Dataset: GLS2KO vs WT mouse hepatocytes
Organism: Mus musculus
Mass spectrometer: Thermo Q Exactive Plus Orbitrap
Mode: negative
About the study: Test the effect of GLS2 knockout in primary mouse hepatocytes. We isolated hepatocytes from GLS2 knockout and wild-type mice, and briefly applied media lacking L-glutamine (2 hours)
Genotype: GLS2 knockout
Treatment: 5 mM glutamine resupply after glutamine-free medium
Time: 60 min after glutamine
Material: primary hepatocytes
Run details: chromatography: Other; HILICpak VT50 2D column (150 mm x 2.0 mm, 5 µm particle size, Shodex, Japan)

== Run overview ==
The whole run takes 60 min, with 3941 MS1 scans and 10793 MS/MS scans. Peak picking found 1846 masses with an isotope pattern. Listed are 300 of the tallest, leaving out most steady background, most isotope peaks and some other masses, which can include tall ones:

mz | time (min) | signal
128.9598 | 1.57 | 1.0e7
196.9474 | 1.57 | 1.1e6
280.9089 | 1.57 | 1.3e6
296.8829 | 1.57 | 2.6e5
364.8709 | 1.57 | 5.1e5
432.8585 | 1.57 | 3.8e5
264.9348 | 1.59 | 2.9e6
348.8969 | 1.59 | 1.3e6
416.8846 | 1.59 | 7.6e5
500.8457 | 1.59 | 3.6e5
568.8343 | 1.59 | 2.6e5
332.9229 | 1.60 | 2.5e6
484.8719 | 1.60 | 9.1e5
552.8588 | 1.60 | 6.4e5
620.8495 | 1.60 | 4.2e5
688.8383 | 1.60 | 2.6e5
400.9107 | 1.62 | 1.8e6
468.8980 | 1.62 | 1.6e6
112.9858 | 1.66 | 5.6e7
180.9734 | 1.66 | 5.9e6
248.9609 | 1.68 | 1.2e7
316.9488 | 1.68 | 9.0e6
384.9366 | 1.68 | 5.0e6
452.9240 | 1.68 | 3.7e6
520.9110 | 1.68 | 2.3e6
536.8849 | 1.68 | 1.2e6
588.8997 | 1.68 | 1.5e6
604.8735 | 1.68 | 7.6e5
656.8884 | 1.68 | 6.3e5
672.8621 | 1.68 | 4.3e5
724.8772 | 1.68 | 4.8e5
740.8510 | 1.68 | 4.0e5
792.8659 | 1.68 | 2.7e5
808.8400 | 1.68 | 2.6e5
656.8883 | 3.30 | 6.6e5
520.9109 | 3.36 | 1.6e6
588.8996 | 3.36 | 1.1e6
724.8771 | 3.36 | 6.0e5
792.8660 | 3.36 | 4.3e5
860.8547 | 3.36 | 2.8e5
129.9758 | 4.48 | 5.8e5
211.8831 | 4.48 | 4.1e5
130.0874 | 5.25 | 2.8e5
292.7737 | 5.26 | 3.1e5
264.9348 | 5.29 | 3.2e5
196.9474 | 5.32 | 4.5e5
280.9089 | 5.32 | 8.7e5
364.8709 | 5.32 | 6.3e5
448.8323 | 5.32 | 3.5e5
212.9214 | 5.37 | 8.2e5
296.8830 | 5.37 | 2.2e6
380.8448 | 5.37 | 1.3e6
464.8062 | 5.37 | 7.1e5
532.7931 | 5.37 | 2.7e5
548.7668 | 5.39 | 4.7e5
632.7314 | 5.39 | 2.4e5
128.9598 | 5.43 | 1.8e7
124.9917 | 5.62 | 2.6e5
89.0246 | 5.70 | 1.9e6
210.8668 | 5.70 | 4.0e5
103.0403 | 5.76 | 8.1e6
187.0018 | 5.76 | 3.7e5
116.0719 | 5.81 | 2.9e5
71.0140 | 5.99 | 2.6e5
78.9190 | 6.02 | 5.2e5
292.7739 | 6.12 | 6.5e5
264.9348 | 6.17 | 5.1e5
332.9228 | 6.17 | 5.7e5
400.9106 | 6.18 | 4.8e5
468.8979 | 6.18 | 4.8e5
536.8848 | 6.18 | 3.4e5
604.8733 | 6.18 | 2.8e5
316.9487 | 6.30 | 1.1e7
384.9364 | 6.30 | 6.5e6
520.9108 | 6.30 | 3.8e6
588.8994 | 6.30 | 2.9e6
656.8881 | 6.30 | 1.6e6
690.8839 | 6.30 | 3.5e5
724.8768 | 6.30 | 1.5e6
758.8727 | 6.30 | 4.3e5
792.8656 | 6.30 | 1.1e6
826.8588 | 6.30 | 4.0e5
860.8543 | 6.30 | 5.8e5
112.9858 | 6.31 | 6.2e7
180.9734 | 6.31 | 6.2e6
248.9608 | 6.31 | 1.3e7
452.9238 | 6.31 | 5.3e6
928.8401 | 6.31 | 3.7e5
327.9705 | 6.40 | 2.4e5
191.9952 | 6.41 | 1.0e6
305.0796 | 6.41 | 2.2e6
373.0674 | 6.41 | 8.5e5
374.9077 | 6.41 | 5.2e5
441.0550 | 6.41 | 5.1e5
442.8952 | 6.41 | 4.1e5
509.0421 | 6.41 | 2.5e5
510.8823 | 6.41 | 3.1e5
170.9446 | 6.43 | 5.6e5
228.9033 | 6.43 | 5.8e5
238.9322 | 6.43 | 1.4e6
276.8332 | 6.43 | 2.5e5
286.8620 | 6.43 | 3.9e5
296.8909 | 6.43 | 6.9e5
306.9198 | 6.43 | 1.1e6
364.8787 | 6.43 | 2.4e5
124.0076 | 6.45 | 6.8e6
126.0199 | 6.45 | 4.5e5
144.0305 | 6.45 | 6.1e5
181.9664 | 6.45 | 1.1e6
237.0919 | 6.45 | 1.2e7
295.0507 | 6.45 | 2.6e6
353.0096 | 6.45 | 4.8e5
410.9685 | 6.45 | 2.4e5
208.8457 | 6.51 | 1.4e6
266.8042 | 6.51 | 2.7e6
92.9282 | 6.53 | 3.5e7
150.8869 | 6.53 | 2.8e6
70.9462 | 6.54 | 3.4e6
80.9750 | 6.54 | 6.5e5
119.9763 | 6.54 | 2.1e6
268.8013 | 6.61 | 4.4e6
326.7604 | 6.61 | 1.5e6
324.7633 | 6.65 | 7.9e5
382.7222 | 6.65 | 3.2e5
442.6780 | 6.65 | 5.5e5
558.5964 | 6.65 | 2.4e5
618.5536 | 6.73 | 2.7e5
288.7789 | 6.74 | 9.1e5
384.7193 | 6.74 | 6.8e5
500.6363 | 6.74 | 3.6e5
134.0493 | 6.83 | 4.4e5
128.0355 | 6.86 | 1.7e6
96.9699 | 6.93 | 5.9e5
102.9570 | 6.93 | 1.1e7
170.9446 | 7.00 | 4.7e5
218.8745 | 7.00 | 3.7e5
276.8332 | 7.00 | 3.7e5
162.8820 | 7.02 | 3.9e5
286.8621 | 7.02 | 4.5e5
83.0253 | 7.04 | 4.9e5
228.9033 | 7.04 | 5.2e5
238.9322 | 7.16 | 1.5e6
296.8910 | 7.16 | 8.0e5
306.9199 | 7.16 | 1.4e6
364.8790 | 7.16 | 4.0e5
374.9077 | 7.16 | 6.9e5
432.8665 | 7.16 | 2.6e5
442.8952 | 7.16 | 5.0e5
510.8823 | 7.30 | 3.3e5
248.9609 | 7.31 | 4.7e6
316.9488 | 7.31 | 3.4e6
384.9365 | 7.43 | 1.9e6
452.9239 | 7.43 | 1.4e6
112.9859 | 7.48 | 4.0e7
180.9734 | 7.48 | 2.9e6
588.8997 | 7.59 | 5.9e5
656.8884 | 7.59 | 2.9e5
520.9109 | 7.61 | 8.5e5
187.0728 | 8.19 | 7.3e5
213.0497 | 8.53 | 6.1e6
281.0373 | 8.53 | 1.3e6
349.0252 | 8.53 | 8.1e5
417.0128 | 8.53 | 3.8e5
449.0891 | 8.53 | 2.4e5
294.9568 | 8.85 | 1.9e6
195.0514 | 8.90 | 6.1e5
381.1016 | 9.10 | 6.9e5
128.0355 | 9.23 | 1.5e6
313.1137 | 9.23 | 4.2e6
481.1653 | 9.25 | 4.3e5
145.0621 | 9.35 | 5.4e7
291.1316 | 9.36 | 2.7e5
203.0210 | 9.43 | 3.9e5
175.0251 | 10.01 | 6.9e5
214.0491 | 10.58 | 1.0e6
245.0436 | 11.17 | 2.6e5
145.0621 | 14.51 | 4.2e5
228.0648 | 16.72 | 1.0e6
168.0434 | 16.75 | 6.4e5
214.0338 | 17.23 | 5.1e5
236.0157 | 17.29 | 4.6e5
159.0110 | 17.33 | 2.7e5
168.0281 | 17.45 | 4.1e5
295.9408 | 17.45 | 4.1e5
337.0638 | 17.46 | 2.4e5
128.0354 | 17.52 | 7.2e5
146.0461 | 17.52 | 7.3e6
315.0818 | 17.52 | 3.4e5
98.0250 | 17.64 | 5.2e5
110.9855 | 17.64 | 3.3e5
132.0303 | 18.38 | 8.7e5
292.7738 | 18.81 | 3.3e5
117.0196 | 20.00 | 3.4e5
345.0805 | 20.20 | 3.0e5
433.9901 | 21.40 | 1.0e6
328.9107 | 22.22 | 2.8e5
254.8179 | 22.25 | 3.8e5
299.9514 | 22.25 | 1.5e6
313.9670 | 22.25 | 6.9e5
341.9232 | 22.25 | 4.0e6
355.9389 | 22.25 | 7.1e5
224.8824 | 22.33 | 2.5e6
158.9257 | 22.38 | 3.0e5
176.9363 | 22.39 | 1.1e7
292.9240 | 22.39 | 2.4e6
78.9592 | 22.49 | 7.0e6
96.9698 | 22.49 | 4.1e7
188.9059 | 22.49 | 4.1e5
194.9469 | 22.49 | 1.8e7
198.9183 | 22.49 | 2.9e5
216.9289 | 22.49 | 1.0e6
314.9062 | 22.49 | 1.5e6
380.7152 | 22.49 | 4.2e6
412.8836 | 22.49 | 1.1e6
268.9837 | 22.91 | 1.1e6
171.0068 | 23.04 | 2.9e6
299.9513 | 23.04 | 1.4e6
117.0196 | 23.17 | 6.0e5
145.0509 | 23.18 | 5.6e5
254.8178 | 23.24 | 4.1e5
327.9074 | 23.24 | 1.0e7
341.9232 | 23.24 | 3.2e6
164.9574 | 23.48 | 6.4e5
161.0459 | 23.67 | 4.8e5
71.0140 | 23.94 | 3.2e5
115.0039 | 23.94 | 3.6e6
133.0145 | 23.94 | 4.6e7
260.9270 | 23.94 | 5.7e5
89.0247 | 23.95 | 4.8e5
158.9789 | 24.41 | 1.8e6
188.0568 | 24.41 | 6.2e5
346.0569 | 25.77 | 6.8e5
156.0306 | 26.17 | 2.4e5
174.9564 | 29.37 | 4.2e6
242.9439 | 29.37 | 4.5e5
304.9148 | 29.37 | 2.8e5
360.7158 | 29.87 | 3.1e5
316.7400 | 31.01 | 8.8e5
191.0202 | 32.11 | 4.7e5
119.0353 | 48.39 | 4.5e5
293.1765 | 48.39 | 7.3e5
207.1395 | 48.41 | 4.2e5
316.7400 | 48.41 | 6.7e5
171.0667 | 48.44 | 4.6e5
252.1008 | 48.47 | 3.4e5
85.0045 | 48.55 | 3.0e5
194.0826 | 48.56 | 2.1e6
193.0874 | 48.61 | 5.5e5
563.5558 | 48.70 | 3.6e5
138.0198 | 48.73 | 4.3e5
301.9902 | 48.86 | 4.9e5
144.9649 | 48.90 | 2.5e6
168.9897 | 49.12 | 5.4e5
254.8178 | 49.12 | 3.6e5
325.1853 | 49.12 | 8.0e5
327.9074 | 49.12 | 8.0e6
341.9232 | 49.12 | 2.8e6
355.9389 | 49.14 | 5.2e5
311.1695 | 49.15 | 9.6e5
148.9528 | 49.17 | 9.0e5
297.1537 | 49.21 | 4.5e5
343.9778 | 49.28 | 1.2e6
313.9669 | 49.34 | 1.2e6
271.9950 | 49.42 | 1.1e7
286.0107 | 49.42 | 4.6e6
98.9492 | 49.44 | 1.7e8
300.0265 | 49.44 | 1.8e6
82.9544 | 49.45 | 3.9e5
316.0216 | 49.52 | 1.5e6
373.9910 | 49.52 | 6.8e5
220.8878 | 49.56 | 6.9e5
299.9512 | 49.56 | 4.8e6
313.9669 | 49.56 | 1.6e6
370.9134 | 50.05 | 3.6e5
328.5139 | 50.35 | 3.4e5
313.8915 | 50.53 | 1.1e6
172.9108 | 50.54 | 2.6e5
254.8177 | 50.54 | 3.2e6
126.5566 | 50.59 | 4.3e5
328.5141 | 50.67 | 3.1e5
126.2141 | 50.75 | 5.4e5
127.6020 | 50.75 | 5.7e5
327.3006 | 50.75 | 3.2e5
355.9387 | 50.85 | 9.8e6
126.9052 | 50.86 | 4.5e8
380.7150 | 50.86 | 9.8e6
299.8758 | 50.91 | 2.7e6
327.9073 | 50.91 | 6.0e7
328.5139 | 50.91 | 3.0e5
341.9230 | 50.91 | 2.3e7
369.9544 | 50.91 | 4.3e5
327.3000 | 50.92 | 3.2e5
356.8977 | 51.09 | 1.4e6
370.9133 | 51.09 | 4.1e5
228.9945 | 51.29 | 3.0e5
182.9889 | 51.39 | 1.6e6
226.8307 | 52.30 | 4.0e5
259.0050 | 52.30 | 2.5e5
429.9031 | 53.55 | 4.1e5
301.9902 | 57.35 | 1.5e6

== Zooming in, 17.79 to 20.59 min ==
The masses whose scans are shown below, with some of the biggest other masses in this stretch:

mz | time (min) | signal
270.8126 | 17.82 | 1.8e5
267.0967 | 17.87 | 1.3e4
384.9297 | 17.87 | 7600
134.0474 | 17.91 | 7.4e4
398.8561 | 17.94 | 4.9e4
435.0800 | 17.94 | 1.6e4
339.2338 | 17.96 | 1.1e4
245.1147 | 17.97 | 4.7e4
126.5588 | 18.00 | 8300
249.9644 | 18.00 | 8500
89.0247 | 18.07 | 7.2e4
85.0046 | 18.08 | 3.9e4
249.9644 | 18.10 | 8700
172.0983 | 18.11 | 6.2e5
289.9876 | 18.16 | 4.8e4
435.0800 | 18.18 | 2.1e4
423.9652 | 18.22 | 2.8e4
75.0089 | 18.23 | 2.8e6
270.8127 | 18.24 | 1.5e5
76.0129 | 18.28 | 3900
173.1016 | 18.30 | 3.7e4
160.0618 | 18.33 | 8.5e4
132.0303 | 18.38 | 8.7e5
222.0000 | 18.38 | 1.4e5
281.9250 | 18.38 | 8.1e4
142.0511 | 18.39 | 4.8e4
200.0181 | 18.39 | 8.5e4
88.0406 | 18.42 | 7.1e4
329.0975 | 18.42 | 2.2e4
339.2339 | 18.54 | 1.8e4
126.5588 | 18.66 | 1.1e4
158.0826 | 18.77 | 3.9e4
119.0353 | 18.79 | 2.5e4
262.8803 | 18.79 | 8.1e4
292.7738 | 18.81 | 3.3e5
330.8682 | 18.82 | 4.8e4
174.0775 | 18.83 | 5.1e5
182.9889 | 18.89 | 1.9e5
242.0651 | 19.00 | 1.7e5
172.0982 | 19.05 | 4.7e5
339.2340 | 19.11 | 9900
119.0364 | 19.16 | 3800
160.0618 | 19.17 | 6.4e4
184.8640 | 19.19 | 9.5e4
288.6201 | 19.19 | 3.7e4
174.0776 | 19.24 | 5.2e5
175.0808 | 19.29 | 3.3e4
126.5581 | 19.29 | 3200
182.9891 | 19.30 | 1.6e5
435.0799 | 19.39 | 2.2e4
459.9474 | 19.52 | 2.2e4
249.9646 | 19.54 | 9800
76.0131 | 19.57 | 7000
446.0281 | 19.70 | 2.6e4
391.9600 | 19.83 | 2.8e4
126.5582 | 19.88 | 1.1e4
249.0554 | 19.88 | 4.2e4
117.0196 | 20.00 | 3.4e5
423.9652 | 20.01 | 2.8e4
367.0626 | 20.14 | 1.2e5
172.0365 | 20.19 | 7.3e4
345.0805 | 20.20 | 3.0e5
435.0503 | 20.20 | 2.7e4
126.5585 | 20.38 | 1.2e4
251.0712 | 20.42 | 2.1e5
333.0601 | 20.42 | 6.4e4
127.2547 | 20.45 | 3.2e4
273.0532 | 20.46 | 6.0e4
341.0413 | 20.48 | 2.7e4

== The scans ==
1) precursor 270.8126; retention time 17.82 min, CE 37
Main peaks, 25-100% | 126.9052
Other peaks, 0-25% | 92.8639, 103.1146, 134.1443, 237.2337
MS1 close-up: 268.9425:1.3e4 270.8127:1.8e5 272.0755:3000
Reads as inorganic or metal-containing ion.

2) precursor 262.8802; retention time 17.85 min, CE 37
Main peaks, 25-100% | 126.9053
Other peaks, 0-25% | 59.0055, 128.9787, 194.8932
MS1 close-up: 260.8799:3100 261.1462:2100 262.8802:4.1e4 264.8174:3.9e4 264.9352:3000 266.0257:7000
Reads as inorganic or metal-containing ion.

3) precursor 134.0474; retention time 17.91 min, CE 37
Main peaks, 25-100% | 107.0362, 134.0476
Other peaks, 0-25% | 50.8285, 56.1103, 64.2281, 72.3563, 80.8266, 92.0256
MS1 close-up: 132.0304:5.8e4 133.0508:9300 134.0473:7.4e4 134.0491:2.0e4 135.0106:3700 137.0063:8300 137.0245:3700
The ion is C5H4N5-.
Peaks: 92.0256 C4H2N3- (CH2N2 lost); 107.0362 C4H3N4- (HCN lost); 134.0476 C5H4N5- (precursor)

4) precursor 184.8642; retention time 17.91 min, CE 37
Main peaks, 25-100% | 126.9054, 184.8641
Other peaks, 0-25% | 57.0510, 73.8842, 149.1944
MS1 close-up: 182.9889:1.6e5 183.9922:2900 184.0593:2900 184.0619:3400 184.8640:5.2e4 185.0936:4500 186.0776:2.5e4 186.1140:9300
Reads as inorganic or metal-containing ion.

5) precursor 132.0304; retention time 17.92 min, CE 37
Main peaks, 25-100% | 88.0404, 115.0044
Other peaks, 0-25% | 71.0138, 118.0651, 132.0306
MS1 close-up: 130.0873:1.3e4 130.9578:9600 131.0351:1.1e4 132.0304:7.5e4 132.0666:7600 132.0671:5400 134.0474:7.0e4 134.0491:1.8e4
Likely Aspartic acid, NC(CC(=O)O)C(=O)O (C4H7NO4, [M-H]-).
Ranked candidates for C4H7NO4 [M-H]-: Aspartic acid, NC(CC(=O)O)C(=O)O 87%; other 13%
Peaks: 71.0138 C3H3O2- (CH3NO2 lost); 88.0404 C3H6NO2- (CO2 lost); 115.0044 C4H3O4- (NH3 lost); 132.0306 C4H6NO4- (precursor)

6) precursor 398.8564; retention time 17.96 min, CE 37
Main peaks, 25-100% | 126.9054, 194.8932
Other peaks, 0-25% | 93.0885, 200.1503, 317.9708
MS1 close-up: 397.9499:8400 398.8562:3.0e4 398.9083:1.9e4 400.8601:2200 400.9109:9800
Reads as inorganic or metal-containing ion.

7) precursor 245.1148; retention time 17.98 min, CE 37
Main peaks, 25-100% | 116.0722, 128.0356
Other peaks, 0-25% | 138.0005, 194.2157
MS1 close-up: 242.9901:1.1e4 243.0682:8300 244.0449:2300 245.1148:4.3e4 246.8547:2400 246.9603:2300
The ion is C10H17N2O5-.
Peaks: 116.0722 C5H10NO2-; 128.0356 C5H6NO3-

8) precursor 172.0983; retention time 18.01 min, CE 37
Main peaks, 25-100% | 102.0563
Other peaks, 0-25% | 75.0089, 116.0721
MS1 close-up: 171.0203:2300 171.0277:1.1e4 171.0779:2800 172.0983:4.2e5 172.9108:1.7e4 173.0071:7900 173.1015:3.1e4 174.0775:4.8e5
Ion C8H14NO3-, likely [M-H]- of C8H15NO3; structure open.
Peaks: 102.0563 C4H8NO2- (C4H6O lost)

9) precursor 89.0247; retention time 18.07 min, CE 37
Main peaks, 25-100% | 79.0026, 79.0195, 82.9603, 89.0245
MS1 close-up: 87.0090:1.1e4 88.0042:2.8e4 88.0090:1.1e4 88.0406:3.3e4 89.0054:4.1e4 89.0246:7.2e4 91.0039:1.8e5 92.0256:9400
Best ion formula, uncertain: C3H5O3-. Much of the strong signal is not assigned to this ion.

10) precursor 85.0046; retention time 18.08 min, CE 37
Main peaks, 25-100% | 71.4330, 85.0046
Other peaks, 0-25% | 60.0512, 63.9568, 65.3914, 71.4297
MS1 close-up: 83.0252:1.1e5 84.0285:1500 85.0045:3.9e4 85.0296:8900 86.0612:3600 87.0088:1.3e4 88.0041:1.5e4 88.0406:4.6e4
The ion is C2HN2O2-. A better scan would help confirm this. Much of the strong signal is not assigned to this ion.

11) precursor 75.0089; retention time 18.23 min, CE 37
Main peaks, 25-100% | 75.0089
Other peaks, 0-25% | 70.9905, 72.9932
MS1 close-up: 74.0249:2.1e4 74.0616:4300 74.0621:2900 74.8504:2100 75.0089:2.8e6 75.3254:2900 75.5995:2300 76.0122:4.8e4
The ion is C2H3O3-. May be an in-source fragment.

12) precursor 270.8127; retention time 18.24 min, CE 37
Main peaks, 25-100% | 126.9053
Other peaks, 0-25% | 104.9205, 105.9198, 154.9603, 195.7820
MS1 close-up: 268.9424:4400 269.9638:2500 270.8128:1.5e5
Reads as inorganic or metal-containing ion.

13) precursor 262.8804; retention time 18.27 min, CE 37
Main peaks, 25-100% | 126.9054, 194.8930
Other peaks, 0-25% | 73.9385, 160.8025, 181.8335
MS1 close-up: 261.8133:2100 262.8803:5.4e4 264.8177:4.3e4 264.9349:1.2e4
Reads as inorganic or metal-containing ion.

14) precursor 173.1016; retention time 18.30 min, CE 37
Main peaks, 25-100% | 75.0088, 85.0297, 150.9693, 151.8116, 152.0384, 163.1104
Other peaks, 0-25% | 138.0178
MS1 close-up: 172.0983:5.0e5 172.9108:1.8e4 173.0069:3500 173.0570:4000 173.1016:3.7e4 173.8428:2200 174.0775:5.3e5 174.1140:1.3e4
Ion C8H14NO3-, likely [M-H]- of C8H15NO3; structure open. What was isolated is the M+1 isotope of that ion.

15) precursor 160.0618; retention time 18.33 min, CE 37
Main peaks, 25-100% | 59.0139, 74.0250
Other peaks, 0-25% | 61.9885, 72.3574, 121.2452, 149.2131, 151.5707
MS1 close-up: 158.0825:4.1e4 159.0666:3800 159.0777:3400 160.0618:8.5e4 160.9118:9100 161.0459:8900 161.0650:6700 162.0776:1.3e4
The ion is C6H10NO4-.
Peaks: 59.0139 C2H3O2-; 74.0250 C2H4NO2- (C4H6O2 lost)

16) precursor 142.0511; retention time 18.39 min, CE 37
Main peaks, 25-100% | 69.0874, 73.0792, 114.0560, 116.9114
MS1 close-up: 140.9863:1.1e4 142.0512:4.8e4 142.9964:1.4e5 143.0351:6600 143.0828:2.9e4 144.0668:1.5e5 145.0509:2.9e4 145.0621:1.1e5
Ion C6H8NO3-, likely [M-H]- of C6H9NO3; structure open. Much of the strong signal is not assigned to this ion.

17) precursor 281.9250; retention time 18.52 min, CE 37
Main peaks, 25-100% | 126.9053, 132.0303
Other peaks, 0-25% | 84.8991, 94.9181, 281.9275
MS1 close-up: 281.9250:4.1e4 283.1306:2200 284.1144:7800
Reads as inorganic or metal-containing ion.

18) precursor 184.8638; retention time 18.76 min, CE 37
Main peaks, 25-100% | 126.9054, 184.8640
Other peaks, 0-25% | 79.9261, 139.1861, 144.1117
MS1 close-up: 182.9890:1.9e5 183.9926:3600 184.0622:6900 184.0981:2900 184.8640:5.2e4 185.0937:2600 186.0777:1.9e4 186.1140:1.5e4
Reads as inorganic or metal-containing ion.

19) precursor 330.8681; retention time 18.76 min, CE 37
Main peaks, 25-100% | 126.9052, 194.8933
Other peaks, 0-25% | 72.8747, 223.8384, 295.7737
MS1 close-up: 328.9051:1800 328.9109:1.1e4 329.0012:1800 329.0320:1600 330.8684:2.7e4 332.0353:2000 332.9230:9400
Reads as inorganic or metal-containing ion.

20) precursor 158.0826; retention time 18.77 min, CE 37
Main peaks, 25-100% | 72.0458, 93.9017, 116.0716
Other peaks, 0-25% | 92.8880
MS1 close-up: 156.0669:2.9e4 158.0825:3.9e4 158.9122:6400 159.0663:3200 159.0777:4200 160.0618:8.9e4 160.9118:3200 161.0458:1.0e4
Ion C7H12NO3-, likely [M-H]- of C7H13NO3; structure open.
Peaks: 72.0458 C3H6NO- (C4H6O2 lost); 116.0716 C5H10NO2- (C2H2O lost)

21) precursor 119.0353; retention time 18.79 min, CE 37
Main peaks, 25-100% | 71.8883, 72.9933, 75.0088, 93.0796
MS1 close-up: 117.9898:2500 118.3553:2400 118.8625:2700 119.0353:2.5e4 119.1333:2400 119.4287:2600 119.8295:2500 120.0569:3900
The ion is C4H7O4-.
Peaks: 72.9933 C2HO3- (C2H6O lost); 75.0088 C2H3O3- (C2H4O lost)

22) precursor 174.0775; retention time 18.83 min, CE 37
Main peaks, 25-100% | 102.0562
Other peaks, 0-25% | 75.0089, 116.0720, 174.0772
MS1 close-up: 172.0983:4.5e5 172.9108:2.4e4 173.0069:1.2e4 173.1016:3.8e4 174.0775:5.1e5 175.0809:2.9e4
Ion C7H12NO4-, likely [M-H]- of C7H13NO4; structure open.
Peaks: 75.0089 C2H3O3- (C5H9NO lost); 102.0562 C4H8NO2- (C3H4O2 lost); 174.0772 C7H12NO4- (precursor)

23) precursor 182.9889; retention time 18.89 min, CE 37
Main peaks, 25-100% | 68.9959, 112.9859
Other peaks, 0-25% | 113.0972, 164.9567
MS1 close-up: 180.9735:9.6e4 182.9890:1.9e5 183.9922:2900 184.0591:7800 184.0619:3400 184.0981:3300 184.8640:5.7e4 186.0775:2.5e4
The ion is C3HF6O2-.
Peaks: 68.9959 CF3-; 112.9859 C2F3O2- (CHF3 lost)

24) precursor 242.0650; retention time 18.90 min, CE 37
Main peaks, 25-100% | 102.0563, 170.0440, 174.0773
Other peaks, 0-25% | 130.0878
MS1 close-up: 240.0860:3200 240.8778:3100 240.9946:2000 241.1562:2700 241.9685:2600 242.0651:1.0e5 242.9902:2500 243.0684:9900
Ion C8H13NNaO6-, likely [M-H+HCOONa]- of C7H13NO4; structure open. Likely class: Carboxylic acids and derivatives. Another ion of the same compound would help confirm this.
Peaks: 102.0563 C4H8NO2-; 130.0878 C6H12NO2-; 170.0440 C5H9NNaO4- (C3H4O2 lost); 174.0773 C7H12NO4- (CHNaO2 lost)

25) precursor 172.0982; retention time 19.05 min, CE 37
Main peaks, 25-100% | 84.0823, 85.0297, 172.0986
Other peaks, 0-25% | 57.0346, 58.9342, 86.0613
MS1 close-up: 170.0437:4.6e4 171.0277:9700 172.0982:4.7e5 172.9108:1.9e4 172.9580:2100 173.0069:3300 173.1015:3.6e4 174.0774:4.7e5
Ion C8H14NO3-, likely [M-H]- of C8H15NO3; structure open.
Ranked candidates for C8H15NO3 [M-H]-: CC(C)(C(=O)O)N1CCOCC1 33%; other 67%
Peaks: 57.0346 C3H5O-; 84.0823 C5H10N- (C3H4O3 lost); 85.0297 C4H5O2- (C4H9NO lost); 86.0613 C4H8NO- (C4H6O2 lost); 172.0986 C8H14NO3- (precursor)

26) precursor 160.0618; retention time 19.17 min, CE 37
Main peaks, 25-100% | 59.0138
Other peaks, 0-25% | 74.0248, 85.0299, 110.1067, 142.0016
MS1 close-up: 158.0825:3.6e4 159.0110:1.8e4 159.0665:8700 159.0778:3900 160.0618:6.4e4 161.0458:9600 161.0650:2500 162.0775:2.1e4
The ion is C6H10NO4-.
Peaks: 59.0138 C2H3O2-; 74.0248 C2H4NO2- (C4H6O2 lost); 85.0299 C4H5O2- (C2H5NO2 lost)

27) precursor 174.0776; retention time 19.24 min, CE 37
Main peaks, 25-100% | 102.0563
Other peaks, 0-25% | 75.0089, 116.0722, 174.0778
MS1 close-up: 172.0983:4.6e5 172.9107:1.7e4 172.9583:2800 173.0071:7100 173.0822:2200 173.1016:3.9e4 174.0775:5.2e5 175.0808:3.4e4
Ion C7H12NO4-, likely [M-H]- of C7H13NO4; structure open.
Peaks: 75.0089 C2H3O3- (C5H9NO lost); 102.0563 C4H8NO2- (C3H4O2 lost); 174.0778 C7H12NO4- (precursor)

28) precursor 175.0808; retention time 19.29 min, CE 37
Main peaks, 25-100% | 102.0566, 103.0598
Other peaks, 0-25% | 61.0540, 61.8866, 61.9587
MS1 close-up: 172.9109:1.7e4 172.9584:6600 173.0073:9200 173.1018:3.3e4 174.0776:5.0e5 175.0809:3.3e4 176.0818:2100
The ion is C7H12NO4-. What was isolated is the M+1 isotope of that ion.

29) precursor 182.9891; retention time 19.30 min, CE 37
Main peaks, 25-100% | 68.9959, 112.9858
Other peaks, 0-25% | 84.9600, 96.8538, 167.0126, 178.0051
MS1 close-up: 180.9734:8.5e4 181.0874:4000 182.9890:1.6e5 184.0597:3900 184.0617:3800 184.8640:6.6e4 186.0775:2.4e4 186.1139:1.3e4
The ion is C3HF6O2-.
Peaks: 68.9959 CF3-; 112.9858 C2F3O2- (CHF3 lost)

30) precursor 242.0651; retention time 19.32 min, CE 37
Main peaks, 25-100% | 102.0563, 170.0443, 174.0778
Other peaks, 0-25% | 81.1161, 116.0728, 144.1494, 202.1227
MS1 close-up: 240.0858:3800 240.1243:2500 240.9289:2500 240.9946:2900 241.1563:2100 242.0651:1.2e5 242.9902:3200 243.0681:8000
Ion C8H13NNaO6-, likely [M-H+HCOONa]- of C7H13NO4; structure open. Another ion of the same compound would help confirm this.
Peaks: 102.0563 C4H8NO2-; 116.0728 C5H10NO2-; 170.0443 C5H9NNaO4- (C3H4O2 lost); 174.0778 C7H12NO4- (CHNaO2 lost)

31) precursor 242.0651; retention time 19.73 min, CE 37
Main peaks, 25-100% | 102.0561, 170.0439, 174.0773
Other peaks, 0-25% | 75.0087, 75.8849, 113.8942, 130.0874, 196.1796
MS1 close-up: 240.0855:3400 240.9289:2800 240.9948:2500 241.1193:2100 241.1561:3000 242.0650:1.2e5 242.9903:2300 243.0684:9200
Ion C8H13NNaO6-, likely [M-H+HCOONa]- of C7H13NO4; structure open. Likely class: Carboxylic acids and derivatives. Another ion of the same compound would help confirm this.
Peaks: 75.0087 C2H3O3-; 102.0561 C4H8NO2-; 130.0874 C6H12NO2-; 170.0439 C5H9NNaO4- (C3H4O2 lost); 174.0773 C7H12NO4- (CHNaO2 lost)

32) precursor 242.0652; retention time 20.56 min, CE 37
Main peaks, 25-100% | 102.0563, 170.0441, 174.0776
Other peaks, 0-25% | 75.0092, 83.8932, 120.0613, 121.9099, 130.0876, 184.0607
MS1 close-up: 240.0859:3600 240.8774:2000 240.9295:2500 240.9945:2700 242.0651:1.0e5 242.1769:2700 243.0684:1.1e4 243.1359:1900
Ion C8H13NNaO6-, likely [M-H+HCOONa]- of C7H13NO4; structure open. Another ion of the same compound would help confirm this.
Peaks: 75.0092 C2H3O3-; 102.0563 C4H8NO2-; 130.0876 C6H12NO2-; 170.0441 C5H9NNaO4- (C3H4O2 lost); 174.0776 C7H12NO4- (CHNaO2 lost)

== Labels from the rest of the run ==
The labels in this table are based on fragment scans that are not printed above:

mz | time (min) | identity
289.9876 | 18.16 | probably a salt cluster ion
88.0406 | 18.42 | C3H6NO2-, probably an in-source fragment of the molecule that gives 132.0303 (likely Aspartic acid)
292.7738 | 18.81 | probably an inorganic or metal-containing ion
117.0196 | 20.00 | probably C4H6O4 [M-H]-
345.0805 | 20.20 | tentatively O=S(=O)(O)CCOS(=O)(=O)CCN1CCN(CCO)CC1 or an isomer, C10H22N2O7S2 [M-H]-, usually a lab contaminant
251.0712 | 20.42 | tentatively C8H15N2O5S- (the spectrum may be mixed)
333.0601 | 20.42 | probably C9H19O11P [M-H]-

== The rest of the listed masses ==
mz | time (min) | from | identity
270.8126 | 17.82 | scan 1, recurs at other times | probably an inorganic or metal-containing ion (perhaps background, or a peak's tail)
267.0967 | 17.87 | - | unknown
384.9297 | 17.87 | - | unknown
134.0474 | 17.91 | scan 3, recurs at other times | C5H4N5- (perhaps background, or a peak's tail)
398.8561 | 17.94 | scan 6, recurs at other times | probably an inorganic or metal-containing ion (perhaps background, or a peak's tail)
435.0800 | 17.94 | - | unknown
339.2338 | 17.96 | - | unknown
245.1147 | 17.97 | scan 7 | C10H17N2O5-
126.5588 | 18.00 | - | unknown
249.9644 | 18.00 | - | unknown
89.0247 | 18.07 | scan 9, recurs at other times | tentatively C3H5O3- (the spectrum may be mixed) (perhaps background, or a peak's tail)
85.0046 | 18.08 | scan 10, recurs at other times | probably C2HN2O2- (the spectrum may be mixed) (perhaps background, or a peak's tail)
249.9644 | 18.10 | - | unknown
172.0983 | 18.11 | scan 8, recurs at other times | probably C8H15NO3 [M-H]- (perhaps background, or a peak's tail)
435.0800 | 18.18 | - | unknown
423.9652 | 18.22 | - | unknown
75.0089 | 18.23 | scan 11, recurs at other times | probably C2H3O3- (perhaps background, or a peak's tail)
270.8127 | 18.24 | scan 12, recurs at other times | probably an inorganic or metal-containing ion (perhaps background, or a peak's tail)
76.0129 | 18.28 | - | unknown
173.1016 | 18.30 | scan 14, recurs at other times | perhaps an isotope peak of C8H14NO3- (perhaps background, or a peak's tail)
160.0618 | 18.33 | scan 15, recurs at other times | C6H10NO4- (perhaps background, or a peak's tail)
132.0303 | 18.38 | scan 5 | likely Aspartic acid, C4H7NO4 [M-H]-
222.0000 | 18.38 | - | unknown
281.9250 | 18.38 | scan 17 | probably an inorganic or metal-containing ion
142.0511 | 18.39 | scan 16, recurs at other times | probably C6H9NO3 [M-H]- (the spectrum may be mixed) (perhaps background, or a peak's tail)
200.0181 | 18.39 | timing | probably [M-H+HCOONa]- of the molecule that gives 132.0303 (likely Aspartic acid)
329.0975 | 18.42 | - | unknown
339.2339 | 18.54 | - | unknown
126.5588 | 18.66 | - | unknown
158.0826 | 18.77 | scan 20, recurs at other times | probably C7H13NO3 [M-H]- (perhaps background, or a peak's tail)
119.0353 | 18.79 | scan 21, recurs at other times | C4H7O4- (perhaps background, or a peak's tail)
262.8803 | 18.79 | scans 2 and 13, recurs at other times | probably an inorganic or metal-containing ion (perhaps background, or a peak's tail)
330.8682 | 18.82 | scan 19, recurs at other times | probably an inorganic or metal-containing ion (perhaps background, or a peak's tail)
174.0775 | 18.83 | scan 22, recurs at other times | probably C7H13NO4 [M-H]- (perhaps background, or a peak's tail)
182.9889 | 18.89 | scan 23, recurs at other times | C3HF6O2- (perhaps background, or a peak's tail)
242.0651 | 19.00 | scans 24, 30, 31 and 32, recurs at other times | probably C7H13NO4 [M-H+HCOONa]- (perhaps background, or a peak's tail)
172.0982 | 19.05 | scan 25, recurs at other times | probably C8H15NO3 [M-H]- (perhaps background, or a peak's tail)
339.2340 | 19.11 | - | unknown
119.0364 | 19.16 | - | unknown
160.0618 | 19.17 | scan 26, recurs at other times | C6H10NO4- (perhaps background, or a peak's tail)
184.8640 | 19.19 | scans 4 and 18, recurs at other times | probably an inorganic or metal-containing ion (perhaps background, or a peak's tail)
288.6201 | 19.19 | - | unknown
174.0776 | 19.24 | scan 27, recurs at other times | probably C7H13NO4 [M-H]- (perhaps background, or a peak's tail)
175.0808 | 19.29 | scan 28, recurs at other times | perhaps an isotope peak of C7H12NO4- (perhaps background, or a peak's tail)
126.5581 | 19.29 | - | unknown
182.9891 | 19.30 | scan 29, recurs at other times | C3HF6O2- (perhaps background, or a peak's tail)
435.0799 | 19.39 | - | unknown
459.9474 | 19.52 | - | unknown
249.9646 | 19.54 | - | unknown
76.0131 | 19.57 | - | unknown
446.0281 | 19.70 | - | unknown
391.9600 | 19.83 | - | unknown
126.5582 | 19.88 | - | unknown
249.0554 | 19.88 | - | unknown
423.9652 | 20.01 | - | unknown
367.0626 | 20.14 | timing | probably [M+Na-2H]- of the molecule that gives 345.0805 (tentatively O=S(=O)(O)CCOS(=O)(=O)CCN1CCN(CCO)CC1 or an isomer), usually a lab contaminant
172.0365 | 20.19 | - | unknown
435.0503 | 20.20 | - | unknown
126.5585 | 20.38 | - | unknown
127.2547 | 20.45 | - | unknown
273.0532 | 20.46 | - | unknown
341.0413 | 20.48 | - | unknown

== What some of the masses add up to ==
- At 18.38 min, 3 masses probably come from one molecule, likely Aspartic acid (C4H7NO4): 132.0303 [M-H]-, 200.0181 [M-H+HCOONa]- and 88.0406 fragment.
- At 20.20 min, 2 masses probably come from one molecule, tentatively O=S(=O)(O)CCOS(=O)(=O)CCN1CCN(CCO)CC1 or an isomer (C10H22N2O7S2), usually a lab contaminant: 345.0805 [M-H]- and 367.0626 [M+Na-2H]-.